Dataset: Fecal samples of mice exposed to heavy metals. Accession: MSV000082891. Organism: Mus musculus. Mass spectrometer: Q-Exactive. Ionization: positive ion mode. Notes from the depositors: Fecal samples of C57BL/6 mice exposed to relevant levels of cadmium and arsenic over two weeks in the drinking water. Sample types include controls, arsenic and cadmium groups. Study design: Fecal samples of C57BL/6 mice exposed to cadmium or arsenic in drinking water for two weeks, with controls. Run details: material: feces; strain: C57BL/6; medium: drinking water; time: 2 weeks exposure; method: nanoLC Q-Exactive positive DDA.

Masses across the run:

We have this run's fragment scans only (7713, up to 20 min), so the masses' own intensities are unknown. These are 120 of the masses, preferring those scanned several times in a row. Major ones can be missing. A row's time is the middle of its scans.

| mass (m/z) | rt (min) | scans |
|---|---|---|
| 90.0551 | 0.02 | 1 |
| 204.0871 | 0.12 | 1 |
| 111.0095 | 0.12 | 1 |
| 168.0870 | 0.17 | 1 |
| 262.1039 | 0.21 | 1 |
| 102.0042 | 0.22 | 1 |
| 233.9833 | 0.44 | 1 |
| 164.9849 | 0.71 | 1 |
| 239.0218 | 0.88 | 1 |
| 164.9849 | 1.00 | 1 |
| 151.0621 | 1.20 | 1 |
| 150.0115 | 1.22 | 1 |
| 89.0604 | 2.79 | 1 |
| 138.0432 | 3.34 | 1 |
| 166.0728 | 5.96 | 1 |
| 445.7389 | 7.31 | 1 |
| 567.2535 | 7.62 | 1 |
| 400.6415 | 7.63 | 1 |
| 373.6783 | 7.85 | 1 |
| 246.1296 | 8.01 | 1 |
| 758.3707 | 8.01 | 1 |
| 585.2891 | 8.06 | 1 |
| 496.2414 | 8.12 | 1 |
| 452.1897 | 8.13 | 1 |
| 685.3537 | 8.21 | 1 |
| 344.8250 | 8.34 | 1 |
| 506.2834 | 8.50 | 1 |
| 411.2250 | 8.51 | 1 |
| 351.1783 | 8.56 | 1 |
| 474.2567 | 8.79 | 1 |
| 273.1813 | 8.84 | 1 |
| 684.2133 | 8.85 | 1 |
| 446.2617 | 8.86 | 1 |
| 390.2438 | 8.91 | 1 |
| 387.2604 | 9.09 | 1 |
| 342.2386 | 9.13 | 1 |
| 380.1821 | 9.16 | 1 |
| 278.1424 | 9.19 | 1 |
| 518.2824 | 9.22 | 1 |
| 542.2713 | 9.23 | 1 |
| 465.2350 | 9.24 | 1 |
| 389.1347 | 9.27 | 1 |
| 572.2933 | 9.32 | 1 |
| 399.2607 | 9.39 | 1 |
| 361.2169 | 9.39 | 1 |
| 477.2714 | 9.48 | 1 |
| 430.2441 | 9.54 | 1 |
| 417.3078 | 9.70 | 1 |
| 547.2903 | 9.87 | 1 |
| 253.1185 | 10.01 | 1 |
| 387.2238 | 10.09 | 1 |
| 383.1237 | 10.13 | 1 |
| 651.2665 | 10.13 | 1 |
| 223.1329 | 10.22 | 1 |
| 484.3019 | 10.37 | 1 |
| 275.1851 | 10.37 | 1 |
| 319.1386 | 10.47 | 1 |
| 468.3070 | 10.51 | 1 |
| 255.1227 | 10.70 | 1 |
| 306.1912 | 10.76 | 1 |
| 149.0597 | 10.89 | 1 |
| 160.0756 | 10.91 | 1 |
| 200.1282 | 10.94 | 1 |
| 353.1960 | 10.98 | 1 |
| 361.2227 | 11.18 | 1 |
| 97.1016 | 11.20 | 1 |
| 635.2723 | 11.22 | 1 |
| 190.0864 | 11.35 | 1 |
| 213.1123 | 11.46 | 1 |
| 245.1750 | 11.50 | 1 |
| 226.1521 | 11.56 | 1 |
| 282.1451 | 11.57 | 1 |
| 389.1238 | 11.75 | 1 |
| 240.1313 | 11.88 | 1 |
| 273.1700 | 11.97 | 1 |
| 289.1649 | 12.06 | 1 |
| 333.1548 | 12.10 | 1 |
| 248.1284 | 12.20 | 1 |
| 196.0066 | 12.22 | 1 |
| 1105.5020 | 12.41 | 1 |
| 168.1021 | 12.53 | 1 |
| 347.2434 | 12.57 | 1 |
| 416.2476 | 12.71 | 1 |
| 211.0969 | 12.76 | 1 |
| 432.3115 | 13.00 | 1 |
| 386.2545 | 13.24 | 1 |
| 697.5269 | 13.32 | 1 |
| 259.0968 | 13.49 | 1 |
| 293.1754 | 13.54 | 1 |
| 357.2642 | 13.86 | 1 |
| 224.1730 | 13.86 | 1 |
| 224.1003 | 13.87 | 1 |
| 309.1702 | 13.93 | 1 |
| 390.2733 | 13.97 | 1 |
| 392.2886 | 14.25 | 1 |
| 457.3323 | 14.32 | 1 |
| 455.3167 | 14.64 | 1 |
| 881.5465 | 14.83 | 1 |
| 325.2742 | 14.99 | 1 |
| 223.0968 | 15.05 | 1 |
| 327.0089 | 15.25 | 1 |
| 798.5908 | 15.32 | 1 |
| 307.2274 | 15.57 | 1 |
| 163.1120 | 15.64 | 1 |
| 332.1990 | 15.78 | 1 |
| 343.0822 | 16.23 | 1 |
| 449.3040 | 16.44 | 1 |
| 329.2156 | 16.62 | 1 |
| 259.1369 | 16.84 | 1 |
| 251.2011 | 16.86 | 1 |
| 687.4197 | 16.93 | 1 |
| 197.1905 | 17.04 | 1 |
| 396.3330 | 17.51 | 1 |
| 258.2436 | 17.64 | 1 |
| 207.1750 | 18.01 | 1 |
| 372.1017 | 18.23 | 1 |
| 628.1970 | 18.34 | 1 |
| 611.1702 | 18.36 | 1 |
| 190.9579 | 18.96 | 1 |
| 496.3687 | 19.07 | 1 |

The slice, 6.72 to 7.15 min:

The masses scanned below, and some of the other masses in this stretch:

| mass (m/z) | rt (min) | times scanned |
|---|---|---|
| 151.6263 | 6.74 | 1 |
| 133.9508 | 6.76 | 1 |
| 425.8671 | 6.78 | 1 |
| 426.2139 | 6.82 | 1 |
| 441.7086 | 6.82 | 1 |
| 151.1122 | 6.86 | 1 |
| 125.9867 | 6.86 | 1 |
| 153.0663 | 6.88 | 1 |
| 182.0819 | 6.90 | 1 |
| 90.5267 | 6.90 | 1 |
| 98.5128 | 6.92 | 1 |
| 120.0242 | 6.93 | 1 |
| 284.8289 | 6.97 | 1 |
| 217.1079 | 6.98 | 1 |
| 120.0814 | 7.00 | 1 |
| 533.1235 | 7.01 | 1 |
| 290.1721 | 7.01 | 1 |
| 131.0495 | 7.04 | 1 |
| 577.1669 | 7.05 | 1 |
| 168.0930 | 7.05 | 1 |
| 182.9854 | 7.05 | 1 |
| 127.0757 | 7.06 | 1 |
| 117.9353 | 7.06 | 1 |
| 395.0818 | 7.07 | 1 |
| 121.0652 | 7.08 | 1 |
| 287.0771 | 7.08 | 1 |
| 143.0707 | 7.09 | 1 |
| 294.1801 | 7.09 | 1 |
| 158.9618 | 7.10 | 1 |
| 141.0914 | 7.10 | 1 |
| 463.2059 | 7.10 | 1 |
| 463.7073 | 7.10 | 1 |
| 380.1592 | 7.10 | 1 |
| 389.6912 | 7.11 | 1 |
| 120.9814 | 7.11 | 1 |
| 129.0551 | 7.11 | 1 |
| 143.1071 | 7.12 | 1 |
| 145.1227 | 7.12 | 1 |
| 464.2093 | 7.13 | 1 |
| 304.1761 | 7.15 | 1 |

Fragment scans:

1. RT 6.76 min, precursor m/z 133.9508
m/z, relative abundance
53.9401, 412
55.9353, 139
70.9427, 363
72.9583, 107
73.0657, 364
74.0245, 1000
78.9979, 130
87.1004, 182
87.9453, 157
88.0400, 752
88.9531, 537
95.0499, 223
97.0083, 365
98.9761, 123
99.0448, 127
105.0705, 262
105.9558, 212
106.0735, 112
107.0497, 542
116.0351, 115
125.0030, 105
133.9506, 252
Losses from the precursor: CO to 105.9558, CH2O2 to 87.9453.

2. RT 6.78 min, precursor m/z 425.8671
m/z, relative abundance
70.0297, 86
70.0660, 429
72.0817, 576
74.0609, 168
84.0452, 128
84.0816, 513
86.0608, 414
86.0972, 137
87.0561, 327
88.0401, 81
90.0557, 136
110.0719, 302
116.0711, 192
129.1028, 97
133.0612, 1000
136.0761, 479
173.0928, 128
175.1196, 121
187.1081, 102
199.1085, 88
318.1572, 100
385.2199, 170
Fragments with one fitting formula: 173.0928 C7H13N2O3+, 129.1028 C6H13N2O+, 116.0711 C5H10NO2+, 110.0719 C5H8N3+, 90.0557 C3H8NO2+, 88.0401 C3H6NO2+, 87.0561 C3H7N2O+, 86.0972 C5H12N+, 86.0608 C4H8NO+, 84.0816 C5H10N+, 84.0452 C4H6NO+, 74.0609 C3H8NO+, 72.0817 C4H10N+, 70.0660 C4H8N+, 70.0297 C3H4NO+. Possible markers: 110.0719 (histidine immonium), 84.0816 (lysine or pipecolate immonium), 70.0660 (proline immonium).

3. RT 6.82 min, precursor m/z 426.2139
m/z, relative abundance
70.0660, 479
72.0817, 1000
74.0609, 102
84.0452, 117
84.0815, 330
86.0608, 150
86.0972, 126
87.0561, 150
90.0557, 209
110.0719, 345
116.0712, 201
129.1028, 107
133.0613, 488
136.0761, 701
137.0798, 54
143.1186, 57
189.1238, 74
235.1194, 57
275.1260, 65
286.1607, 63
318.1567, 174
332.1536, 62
Candidate ion formulas, none certain: C22H28N5O4+ 0.20. Fragments with one fitting formula: 143.1186 C7H15N2O+, 129.1028 C6H13N2O+, 116.0712 C5H10NO2+, 110.0719 C5H8N3+, 90.0557 C3H8NO2+, 87.0561 C3H7N2O+, 86.0972 C5H12N+, 86.0608 C4H8NO+, 84.0815 C5H10N+, 84.0452 C4H6NO+, 74.0609 C3H8NO+, 72.0817 C4H10N+, 70.0660 C4H8N+. Possible markers: 110.0719 (histidine immonium), 84.0815 (lysine or pipecolate immonium), 70.0660 (proline immonium).

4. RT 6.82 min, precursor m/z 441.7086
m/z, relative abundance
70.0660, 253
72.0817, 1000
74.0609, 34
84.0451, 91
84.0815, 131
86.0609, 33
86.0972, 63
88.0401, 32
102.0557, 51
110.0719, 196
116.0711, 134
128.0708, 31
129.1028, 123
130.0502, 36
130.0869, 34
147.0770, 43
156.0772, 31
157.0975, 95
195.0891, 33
Fragments with one fitting formula: 129.1028 C6H13N2O+, 116.0711 C5H10NO2+, 110.0719 C5H8N3+, 102.0557 C4H8NO2+, 86.0972 C5H12N+, 84.0815 C5H10N+, 84.0451 C4H6NO+, 72.0817 C4H10N+, 70.0660 C4H8N+. Possible markers: 110.0719 (histidine immonium), 70.0660 (proline immonium).

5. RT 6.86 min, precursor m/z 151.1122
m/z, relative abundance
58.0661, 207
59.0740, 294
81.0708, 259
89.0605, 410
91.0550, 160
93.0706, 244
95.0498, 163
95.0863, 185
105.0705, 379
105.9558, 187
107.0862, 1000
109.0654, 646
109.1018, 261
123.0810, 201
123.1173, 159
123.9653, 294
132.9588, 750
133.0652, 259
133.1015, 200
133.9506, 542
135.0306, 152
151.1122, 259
Composition C10H15O+; not identified further. (p = 0.98).
Peaks:
151.1122: precursor
133.1015: C10H13+ loss of H2O
123.1173: C9H15+ loss of CO
123.0810: C8H11O+ loss of C2H4
109.1018: C8H13+ loss of C2H2O
109.0654: C7H9O+ loss of C3H6
107.0862: C8H11+ loss of C2H4O
105.0705: C8H9+ loss of C2H6O
95.0863: C7H11+ loss of C3H4O
95.0498: C6H7O+ loss of C4H8
93.0706: C7H9+ loss of C3H6O
91.0550: C7H7+ loss of C3H8O
81.0708: C6H9+ loss of C4H6O

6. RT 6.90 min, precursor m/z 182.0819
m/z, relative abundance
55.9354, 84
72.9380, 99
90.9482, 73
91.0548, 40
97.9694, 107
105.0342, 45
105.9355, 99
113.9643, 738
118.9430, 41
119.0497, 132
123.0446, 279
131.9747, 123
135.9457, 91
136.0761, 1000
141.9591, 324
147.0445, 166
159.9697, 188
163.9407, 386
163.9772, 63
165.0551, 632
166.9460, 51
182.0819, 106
Best structure, with high confidence: Tyrosine, NC(Cc1ccc(O)cc1)C(=O)O (C9H11NO3, [M+H]+). (p = 0.92). Class: Carboxylic acids and derivatives.
Structure candidates for C9H11NO3 [M+H]+, most likely first:
Tyrosine, NC(Cc1ccc(O)cc1)C(=O)O (0.92)
none of these (0.08)
Peaks:
182.0819: precursor
165.0551: C9H9O3+ loss of NH3
147.0445: C9H7O2+ loss of H2O + NH3
136.0761: C8H10NO+ tyrosine immonium
123.0446: C7H7O2+ loss of C2H5NO
119.0497: C8H7O+ loss of CH5NO2
105.0342: C7H5O+ loss of C2H7NO2

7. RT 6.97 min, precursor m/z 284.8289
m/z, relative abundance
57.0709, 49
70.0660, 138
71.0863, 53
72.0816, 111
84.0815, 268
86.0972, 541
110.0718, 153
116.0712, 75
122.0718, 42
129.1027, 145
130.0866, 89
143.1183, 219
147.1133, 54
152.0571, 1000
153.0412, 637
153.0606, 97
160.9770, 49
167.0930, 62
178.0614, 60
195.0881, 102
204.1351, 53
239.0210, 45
Fragments with one fitting formula: 84.0815 C5H10N+, 72.0816 C4H10N+, 71.0863 C5H11+, 70.0660 C4H8N+. Possible markers: 84.0815 (lysine or pipecolate immonium).

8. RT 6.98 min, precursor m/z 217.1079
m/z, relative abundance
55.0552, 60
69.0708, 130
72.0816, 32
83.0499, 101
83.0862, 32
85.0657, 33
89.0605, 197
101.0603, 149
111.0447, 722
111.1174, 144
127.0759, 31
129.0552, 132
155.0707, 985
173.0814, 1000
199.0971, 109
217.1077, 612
Composition C10H17O5+; not identified further. (p = 0.99).
Peaks:
217.1077: precursor
199.0971: C10H15O4+ loss of H2O
173.0814: C8H13O4+ loss of C2H4O
155.0707: C8H11O3+ loss of C2H6O2
129.0552: C6H9O3+ loss of C4H8O2
111.1174: C8H15+ loss of C2H2O5
111.0447: C6H7O2+ loss of C4H10O3
101.0603: C5H9O2+ loss of C5H8O3
89.0605: C4H9O2+ loss of C6H8O3
83.0499: C5H7O+ loss of C5H10O4
69.0708: C5H9+ loss of C5H8O5
55.0552: C4H7+ loss of C6H10O5

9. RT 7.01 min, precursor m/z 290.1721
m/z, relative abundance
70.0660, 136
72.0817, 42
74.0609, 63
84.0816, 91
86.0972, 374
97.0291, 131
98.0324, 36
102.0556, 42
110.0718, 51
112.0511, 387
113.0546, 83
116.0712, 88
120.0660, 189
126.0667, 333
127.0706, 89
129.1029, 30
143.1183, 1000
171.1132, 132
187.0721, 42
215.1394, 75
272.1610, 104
Ion C12H24N3O5+, likely [M+H]+ of C12H23N3O5; structure open. (p = 0.92).
Structure candidates for C12H23N3O5 [M+H]+, most likely first:
Gly-Ile-Thr, CCC(C)C(NC(=O)CN)C(=O)NC(C(=O)O)C(C)O (0.07)
Gly-Leu-Thr, CC(C)CC(NC(=O)CN)C(=O)NC(C(=O)O)C(C)O (0.04)
none of these (0.89)
Peaks:
272.1610: C12H22N3O4+ loss of H2O
215.1394: C10H19N2O3+ loss of C2H5NO2
187.0721: C7H11N2O4+ loss of C5H13NO
171.1132: C8H15N2O2+ loss of C4H9NO3
143.1183: C7H15N2O+ loss of C5H9NO4
126.0667: C5H8N3O+ loss of C7H16O4
120.0660: C4H10NO3+ loss of C8H14N2O2
116.0712: C5H10NO2+ loss of C7H14N2O3
112.0511: C4H6N3O+ loss of C8H18O4
110.0718: C5H8N3+ loss of C7H16O5
102.0556: C4H8NO2+ loss of C8H16N2O3
97.0291: C5H5O2+ loss of C7H19N3O3
86.0972: C5H12N+
84.0816: C5H10N+
74.0609: C3H8NO+
72.0817: C4H10N+
70.0660: C4H8N+

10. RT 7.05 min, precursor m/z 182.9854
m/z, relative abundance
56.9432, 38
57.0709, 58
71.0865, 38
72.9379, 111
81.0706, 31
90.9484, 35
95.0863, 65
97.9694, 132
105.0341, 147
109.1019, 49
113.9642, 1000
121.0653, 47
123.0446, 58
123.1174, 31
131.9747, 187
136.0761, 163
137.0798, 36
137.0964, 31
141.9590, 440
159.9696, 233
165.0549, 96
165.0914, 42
Likely inorganic or metal-containing ion. This scan alone may not settle the call. (p = 0.78)

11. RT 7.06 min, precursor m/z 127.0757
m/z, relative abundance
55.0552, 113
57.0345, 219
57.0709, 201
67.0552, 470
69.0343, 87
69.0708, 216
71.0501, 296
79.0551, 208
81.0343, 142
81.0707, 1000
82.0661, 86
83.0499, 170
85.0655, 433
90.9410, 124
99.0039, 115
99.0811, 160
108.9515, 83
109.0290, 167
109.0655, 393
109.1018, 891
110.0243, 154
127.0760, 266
Ion C7H11O2+, likely [M+H]+ of C7H10O2; structure open. (p = 0.88).
Peaks:
127.0760: precursor
109.0655: C7H9O+ loss of H2O
99.0811: C6H11O+ loss of CO
85.0655: C5H9O+ loss of C2H2O
83.0499: C5H7O+ loss of C2H4O
81.0707: C6H9+ loss of CH2O2
81.0343: C5H5O+ loss of C2H6O
79.0551: C6H7+ loss of CH4O2
71.0501: C4H7O+ loss of C3H4O
69.0708: C5H9+ loss of C2H2O2
69.0343: C4H5O+ loss of C3H6O
67.0552: C5H7+ loss of C2H4O2
57.0709: C4H9+ loss of C3H2O2
57.0345: C3H5O+ loss of C4H6O
55.0552: C4H7+ loss of C3H4O2

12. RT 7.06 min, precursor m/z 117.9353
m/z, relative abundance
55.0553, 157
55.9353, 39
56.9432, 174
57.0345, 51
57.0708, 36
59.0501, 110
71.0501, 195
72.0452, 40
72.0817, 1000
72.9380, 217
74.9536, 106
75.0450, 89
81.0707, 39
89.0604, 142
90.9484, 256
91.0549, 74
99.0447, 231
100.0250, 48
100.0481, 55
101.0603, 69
Not annotated.

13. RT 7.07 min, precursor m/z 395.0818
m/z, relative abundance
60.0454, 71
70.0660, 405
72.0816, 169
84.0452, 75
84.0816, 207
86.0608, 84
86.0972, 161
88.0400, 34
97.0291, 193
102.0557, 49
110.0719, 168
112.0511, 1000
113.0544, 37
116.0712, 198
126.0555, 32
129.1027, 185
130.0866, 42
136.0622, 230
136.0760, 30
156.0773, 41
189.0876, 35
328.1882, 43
Candidate ion formulas, none certain: C19H15N4O4S+ 0.29. Fragments with one fitting formula: 116.0712 C5H10NO2+, 112.0511 C4H6N3O+, 110.0719 C5H8N3+, 97.0291 C5H5O2+, 86.0972 C5H12N+, 86.0608 C4H8NO+, 84.0816 C5H10N+, 84.0452 C4H6NO+, 72.0816 C4H10N+, 70.0660 C4H8N+, 60.0454 C2H6NO+. Possible markers: 110.0719 (histidine immonium), 86.0972 (leucine or isoleucine immonium), 84.0816 (lysine or pipecolate immonium).

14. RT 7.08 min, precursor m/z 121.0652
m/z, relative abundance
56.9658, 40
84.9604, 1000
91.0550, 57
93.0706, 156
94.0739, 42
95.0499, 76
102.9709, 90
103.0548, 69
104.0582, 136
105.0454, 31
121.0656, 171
Composition C8H9O+; not identified further. This scan alone may not settle the call. Some main peaks are unassigned, so the spectrum may be mixed.

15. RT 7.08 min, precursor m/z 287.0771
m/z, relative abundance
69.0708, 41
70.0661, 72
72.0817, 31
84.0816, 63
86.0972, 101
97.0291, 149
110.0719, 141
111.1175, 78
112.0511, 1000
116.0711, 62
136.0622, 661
Fragments with one fitting formula: 116.0711 C5H10NO2+, 112.0511 C4H6N3O+, 110.0719 C5H8N3+, 97.0291 C5H5O2+, 86.0972 C5H12N+, 84.0816 C5H10N+, 70.0661 C4H8N+.

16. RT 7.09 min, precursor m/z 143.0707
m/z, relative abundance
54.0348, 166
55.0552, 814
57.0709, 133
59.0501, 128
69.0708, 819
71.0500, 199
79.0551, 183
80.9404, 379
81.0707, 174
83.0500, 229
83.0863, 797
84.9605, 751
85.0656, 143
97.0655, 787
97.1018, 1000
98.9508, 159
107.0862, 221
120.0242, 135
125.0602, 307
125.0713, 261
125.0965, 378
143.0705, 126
Ion C7H11O3+, likely [M+H]+ of C7H10O3; structure open. (p = 0.76).
Peaks:
143.0705: precursor
125.0602: C7H9O2+ loss of H2O
97.0655: C6H9O+ loss of CH2O2
85.0656: C5H9O+ loss of C2H2O2
83.0500: C5H7O+ loss of C2H4O2
81.0707: C6H9+ loss of CH2O3
79.0551: C6H7+ loss of CH2O2 + H2O
71.0500: C4H7O+ loss of C3H4O2
69.0708: C5H9+ loss of C2H2O3
59.0501: C3H7O+ loss of C4H4O2
57.0709: C4H9+ loss of C3H2O3
55.0552: C4H7+ loss of C3H4O3

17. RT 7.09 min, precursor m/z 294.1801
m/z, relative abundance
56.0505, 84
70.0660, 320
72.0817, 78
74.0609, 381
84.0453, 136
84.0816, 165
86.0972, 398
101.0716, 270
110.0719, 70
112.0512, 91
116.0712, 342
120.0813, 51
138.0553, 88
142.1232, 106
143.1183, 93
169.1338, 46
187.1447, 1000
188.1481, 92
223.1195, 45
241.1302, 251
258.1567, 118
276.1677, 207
Fragments with one fitting formula: 142.1232 C8H16NO+, 120.0813 C8H10N+, 116.0712 C5H10NO2+, 112.0512 C4H6N3O+, 110.0719 C5H8N3+, 101.0716 C4H9N2O+, 86.0972 C5H12N+, 84.0816 C5H10N+, 84.0453 C4H6NO+, 74.0609 C3H8NO+, 72.0817 C4H10N+, 70.0660 C4H8N+, 56.0505 C3H6N+. Possible markers: 86.0972 (leucine or isoleucine immonium), 84.0816 (lysine or pipecolate immonium), 70.0660 (proline immonium).

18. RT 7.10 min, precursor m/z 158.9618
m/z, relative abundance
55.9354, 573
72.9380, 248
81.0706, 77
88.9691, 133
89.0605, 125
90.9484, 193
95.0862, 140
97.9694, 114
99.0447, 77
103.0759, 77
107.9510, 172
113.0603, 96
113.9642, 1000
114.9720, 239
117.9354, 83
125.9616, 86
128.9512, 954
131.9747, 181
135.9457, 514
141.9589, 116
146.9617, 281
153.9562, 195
Likely salt cluster ion. (p = 0.80)

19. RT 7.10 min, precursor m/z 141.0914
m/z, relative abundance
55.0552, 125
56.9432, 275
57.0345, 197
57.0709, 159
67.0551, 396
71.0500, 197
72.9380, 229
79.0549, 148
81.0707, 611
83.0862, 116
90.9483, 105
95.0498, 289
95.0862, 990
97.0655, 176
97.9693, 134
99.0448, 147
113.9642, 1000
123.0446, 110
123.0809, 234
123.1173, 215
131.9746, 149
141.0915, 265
Ion C8H13O2+, likely [M+H]+ of C8H12O2; structure open. (p = 0.86).
Peaks:
141.0915: precursor
123.0809: C8H11O+ loss of H2O
99.0448: C5H7O2+ loss of C3H6
97.0655: C6H9O+ loss of C2H4O
95.0862: C7H11+ loss of CH2O2
95.0498: C6H7O+ loss of C2H6O
83.0862: C6H11+ loss of C2H2O2
81.0707: C6H9+ loss of C2H4O2
79.0549: C6H7+ loss of C2H6O2
71.0500: C4H7O+ loss of C4H6O
67.0551: C5H7+ loss of C3H6O2
57.0709: C4H9+ loss of C4H4O2
57.0345: C3H5O+ loss of C5H8O
55.0552: C4H7+ loss of C4H6O2

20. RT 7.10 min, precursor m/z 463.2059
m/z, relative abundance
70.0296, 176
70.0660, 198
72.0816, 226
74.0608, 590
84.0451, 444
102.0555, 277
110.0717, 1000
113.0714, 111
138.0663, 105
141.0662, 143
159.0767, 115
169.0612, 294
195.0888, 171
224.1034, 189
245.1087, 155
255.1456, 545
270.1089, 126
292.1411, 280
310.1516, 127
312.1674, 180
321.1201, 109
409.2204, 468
Candidate ion formulas, none certain: C19H32KN6O5+ 0.10. Fragments with one fitting formula: 169.0612 C7H9N2O3+, 159.0767 C6H11N2O3+, 141.0662 C6H9N2O2+, 138.0663 C6H8N3O+, 113.0714 C5H9N2O+, 110.0717 C5H8N3+, 102.0555 C4H8NO2+, 84.0451 C4H6NO+, 74.0608 C3H8NO+, 72.0816 C4H10N+, 70.0660 C4H8N+, 70.0296 C3H4NO+. Possible markers: 110.0717 (histidine immonium), 84.0451 (glutamate or glutamine fragment), 70.0660 (proline immonium).

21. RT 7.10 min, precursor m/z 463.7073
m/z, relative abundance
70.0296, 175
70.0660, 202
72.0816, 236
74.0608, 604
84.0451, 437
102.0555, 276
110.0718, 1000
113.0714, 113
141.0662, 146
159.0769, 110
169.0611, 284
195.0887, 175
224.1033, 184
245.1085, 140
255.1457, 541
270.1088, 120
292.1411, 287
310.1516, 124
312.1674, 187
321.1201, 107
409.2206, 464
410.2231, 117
Fragments with one fitting formula: 169.0611 C7H9N2O3+, 159.0769 C6H11N2O3+, 141.0662 C6H9N2O2+, 113.0714 C5H9N2O+, 110.0718 C5H8N3+, 102.0555 C4H8NO2+, 84.0451 C4H6NO+, 74.0608 C3H8NO+, 72.0816 C4H10N+, 70.0660 C4H8N+, 70.0296 C3H4NO+. Possible markers: 110.0718 (histidine immonium), 84.0451 (glutamate or glutamine fragment), 70.0660 (proline immonium).

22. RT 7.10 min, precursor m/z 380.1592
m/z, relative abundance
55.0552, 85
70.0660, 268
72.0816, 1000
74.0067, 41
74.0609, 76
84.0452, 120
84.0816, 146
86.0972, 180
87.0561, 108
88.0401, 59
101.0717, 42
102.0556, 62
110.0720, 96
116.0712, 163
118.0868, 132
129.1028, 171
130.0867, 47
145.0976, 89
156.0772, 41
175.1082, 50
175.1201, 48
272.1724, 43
Candidate ion formulas, none certain: C14H27N3O7P+ 0.20. Fragments with one fitting formula: 145.0976 C6H13N2O2+, 129.1028 C6H13N2O+, 118.0868 C5H12NO2+, 116.0712 C5H10NO2+, 110.0720 C5H8N3+, 102.0556 C4H8NO2+, 88.0401 C3H6NO2+, 87.0561 C3H7N2O+, 86.0972 C5H12N+, 84.0816 C5H10N+, 84.0452 C4H6NO+, 74.0609 C3H8NO+, 72.0816 C4H10N+, 70.0660 C4H8N+, 55.0552 C4H7+. Possible markers: 86.0972 (leucine or isoleucine immonium), 70.0660 (proline immonium).

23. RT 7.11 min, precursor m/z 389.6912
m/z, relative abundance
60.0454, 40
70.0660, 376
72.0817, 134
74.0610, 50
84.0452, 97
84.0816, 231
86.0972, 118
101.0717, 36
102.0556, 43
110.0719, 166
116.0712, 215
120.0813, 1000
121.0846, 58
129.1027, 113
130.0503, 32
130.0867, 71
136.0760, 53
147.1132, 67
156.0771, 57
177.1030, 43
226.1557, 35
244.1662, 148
Fragments with one fitting formula: 156.0771 C6H10N3O2+, 147.1132 C6H15N2O2+, 129.1027 C6H13N2O+, 120.0813 C8H10N+, 116.0712 C5H10NO2+, 110.0719 C5H8N3+, 86.0972 C5H12N+, 84.0816 C5H10N+, 84.0452 C4H6NO+, 74.0610 C3H8NO+, 72.0817 C4H10N+, 70.0660 C4H8N+. Possible markers: 120.0813 (phenylalanine immonium), 110.0719 (histidine immonium), 84.0816 (lysine or pipecolate immonium).

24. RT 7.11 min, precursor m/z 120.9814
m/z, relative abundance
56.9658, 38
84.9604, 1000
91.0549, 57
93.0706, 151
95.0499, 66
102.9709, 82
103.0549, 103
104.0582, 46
Likely inorganic or metal-containing ion. (p = 0.80)

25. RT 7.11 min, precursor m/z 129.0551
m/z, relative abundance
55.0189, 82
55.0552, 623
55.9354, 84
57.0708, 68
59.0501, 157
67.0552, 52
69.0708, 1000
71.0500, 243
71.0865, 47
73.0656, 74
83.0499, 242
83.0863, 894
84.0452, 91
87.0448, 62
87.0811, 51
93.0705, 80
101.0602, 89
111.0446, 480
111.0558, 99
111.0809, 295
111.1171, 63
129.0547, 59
Ion C6H9O3+, likely [M+H]+ of C6H8O3; structure open. (p = 0.82).
Peaks:
129.0547: precursor
111.0446: C6H7O2+ loss of H2O
101.0602: C5H9O2+ loss of CO
87.0448: C4H7O2+ loss of C2H2O
83.0499: C5H7O+ loss of CH2O2
73.0656: C4H9O+ loss of C2O2
71.0500: C4H7O+ loss of C2H2O2
67.0552: C5H7+ loss of CH2O3
59.0501: C3H7O+ loss of C3H2O2
57.0708: C4H9+ loss of C2O3
55.0552: C4H7+ loss of C2H2O3
55.0189: C3H3O+ loss of C3H6O2

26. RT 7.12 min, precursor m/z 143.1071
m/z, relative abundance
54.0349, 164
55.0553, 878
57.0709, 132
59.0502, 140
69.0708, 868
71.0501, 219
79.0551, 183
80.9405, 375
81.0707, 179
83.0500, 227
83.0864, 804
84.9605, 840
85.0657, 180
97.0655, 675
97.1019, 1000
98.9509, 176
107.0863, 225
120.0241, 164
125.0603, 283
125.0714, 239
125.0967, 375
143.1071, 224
Ion C8H15O2+, likely [M+H]+ of C8H14O2; structure open. (p = 0.83).
Peaks:
143.1071: precursor
125.0967: C8H13O+ loss of H2O
107.0863: C8H11+ loss of 2 H2O
97.1019: C7H13+ loss of CH2O2
97.0655: C6H9O+ loss of C2H6O
85.0657: C5H9O+ loss of C3H6O
83.0864: C6H11+ loss of C2H4O2
83.0500: C5H7O+ loss of C3H8O
81.0707: C6H9+ loss of C2H6O2
79.0551: C6H7+
71.0501: C4H7O+ loss of C4H8O
69.0708: C5H9+ loss of C3H6O2
59.0502: C3H7O+ loss of C5H8O
57.0709: C4H9+ loss of C4H6O2
55.0553: C4H7+ loss of C4H8O2

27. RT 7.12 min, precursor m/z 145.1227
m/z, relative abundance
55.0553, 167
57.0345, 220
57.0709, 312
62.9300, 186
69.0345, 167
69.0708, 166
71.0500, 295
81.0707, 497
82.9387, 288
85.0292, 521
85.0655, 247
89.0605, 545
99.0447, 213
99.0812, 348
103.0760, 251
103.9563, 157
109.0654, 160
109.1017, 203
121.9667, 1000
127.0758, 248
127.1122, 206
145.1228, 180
Ion C8H17O2+, likely [M+H]+ of C8H16O2; structure open. (p = 0.96).
Structure candidates for C8H16O2 [M+H]+, most likely first:
octanoate, CCCCCCCC(=O)O (0.25)
5-Methylheptanoic acid, CCC(C)CCCC(=O)O (0.05)
none of these (0.70)
Peaks:
145.1228: precursor
127.1122: C8H15O+ loss of H2O
109.1017: C8H13+ loss of 2 H2O
103.0760: C5H11O2+ loss of C3H6
99.0812: C6H11O+ loss of C2H6O
85.0655: C5H9O+ loss of C3H8O
81.0707: C6H9+
71.0500: C4H7O+ loss of C4H10O
69.0708: C5H9+ loss of C3H8O2
69.0345: C4H5O+
57.0709: C4H9+ loss of C4H8O2
57.0345: C3H5O+ loss of C5H12O
55.0553: C4H7+ loss of C4H10O2

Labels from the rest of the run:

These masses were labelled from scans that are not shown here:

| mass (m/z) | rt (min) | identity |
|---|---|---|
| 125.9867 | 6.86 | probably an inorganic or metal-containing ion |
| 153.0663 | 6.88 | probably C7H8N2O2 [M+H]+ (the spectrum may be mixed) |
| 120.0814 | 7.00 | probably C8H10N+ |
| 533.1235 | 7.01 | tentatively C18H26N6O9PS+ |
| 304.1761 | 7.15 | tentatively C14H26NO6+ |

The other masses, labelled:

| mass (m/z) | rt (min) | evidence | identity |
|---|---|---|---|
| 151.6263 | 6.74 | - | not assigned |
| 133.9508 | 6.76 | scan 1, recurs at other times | not assigned (perhaps background, or a peak's tail) |
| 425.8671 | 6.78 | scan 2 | not assigned |
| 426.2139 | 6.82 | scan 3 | not assigned |
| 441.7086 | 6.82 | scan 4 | not assigned |
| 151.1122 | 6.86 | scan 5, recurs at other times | C10H15O+ (perhaps background, or a peak's tail) |
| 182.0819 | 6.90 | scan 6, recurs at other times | Tyrosine, C9H11NO3 [M+H]+ (perhaps background, or a peak's tail) |
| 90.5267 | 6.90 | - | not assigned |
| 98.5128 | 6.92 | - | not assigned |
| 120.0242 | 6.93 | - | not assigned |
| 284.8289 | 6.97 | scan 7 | not assigned |
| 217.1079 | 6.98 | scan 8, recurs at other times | C10H17O5+ (perhaps background, or a peak's tail) |
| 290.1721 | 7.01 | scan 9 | probably C12H23N3O5 [M+H]+ |
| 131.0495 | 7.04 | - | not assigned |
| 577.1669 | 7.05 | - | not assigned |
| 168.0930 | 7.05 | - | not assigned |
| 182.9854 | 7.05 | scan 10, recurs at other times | probably an inorganic or metal-containing ion (perhaps background, or a peak's tail) |
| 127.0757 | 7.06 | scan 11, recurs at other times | probably C7H10O2 [M+H]+ (perhaps background, or a peak's tail) |
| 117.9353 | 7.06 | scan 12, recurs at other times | not assigned (perhaps background, or a peak's tail) |
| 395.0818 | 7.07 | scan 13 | not assigned |
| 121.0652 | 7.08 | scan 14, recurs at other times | probably C8H9O+ (the spectrum may be mixed) (perhaps background, or a peak's tail) |
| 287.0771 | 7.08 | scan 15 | not assigned |
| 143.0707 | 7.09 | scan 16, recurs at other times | probably C7H10O3 [M+H]+ (perhaps background, or a peak's tail) |
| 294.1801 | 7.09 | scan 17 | not assigned |
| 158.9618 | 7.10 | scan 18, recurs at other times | probably a salt cluster ion (perhaps background, or a peak's tail) |
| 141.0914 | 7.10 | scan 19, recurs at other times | probably C8H12O2 [M+H]+ (perhaps background, or a peak's tail) |
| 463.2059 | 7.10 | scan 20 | not assigned |
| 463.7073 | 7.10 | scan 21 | not assigned |
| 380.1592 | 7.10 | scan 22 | not assigned |
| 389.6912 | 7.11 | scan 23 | not assigned |
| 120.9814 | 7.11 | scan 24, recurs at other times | probably an inorganic or metal-containing ion (perhaps background, or a peak's tail) |
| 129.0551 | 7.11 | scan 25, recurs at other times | probably C6H8O3 [M+H]+ (perhaps background, or a peak's tail) |
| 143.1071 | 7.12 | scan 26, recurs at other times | probably C8H14O2 [M+H]+ (perhaps background, or a peak's tail) |
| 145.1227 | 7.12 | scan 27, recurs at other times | probably C8H16O2 [M+H]+ (perhaps background, or a peak's tail) |
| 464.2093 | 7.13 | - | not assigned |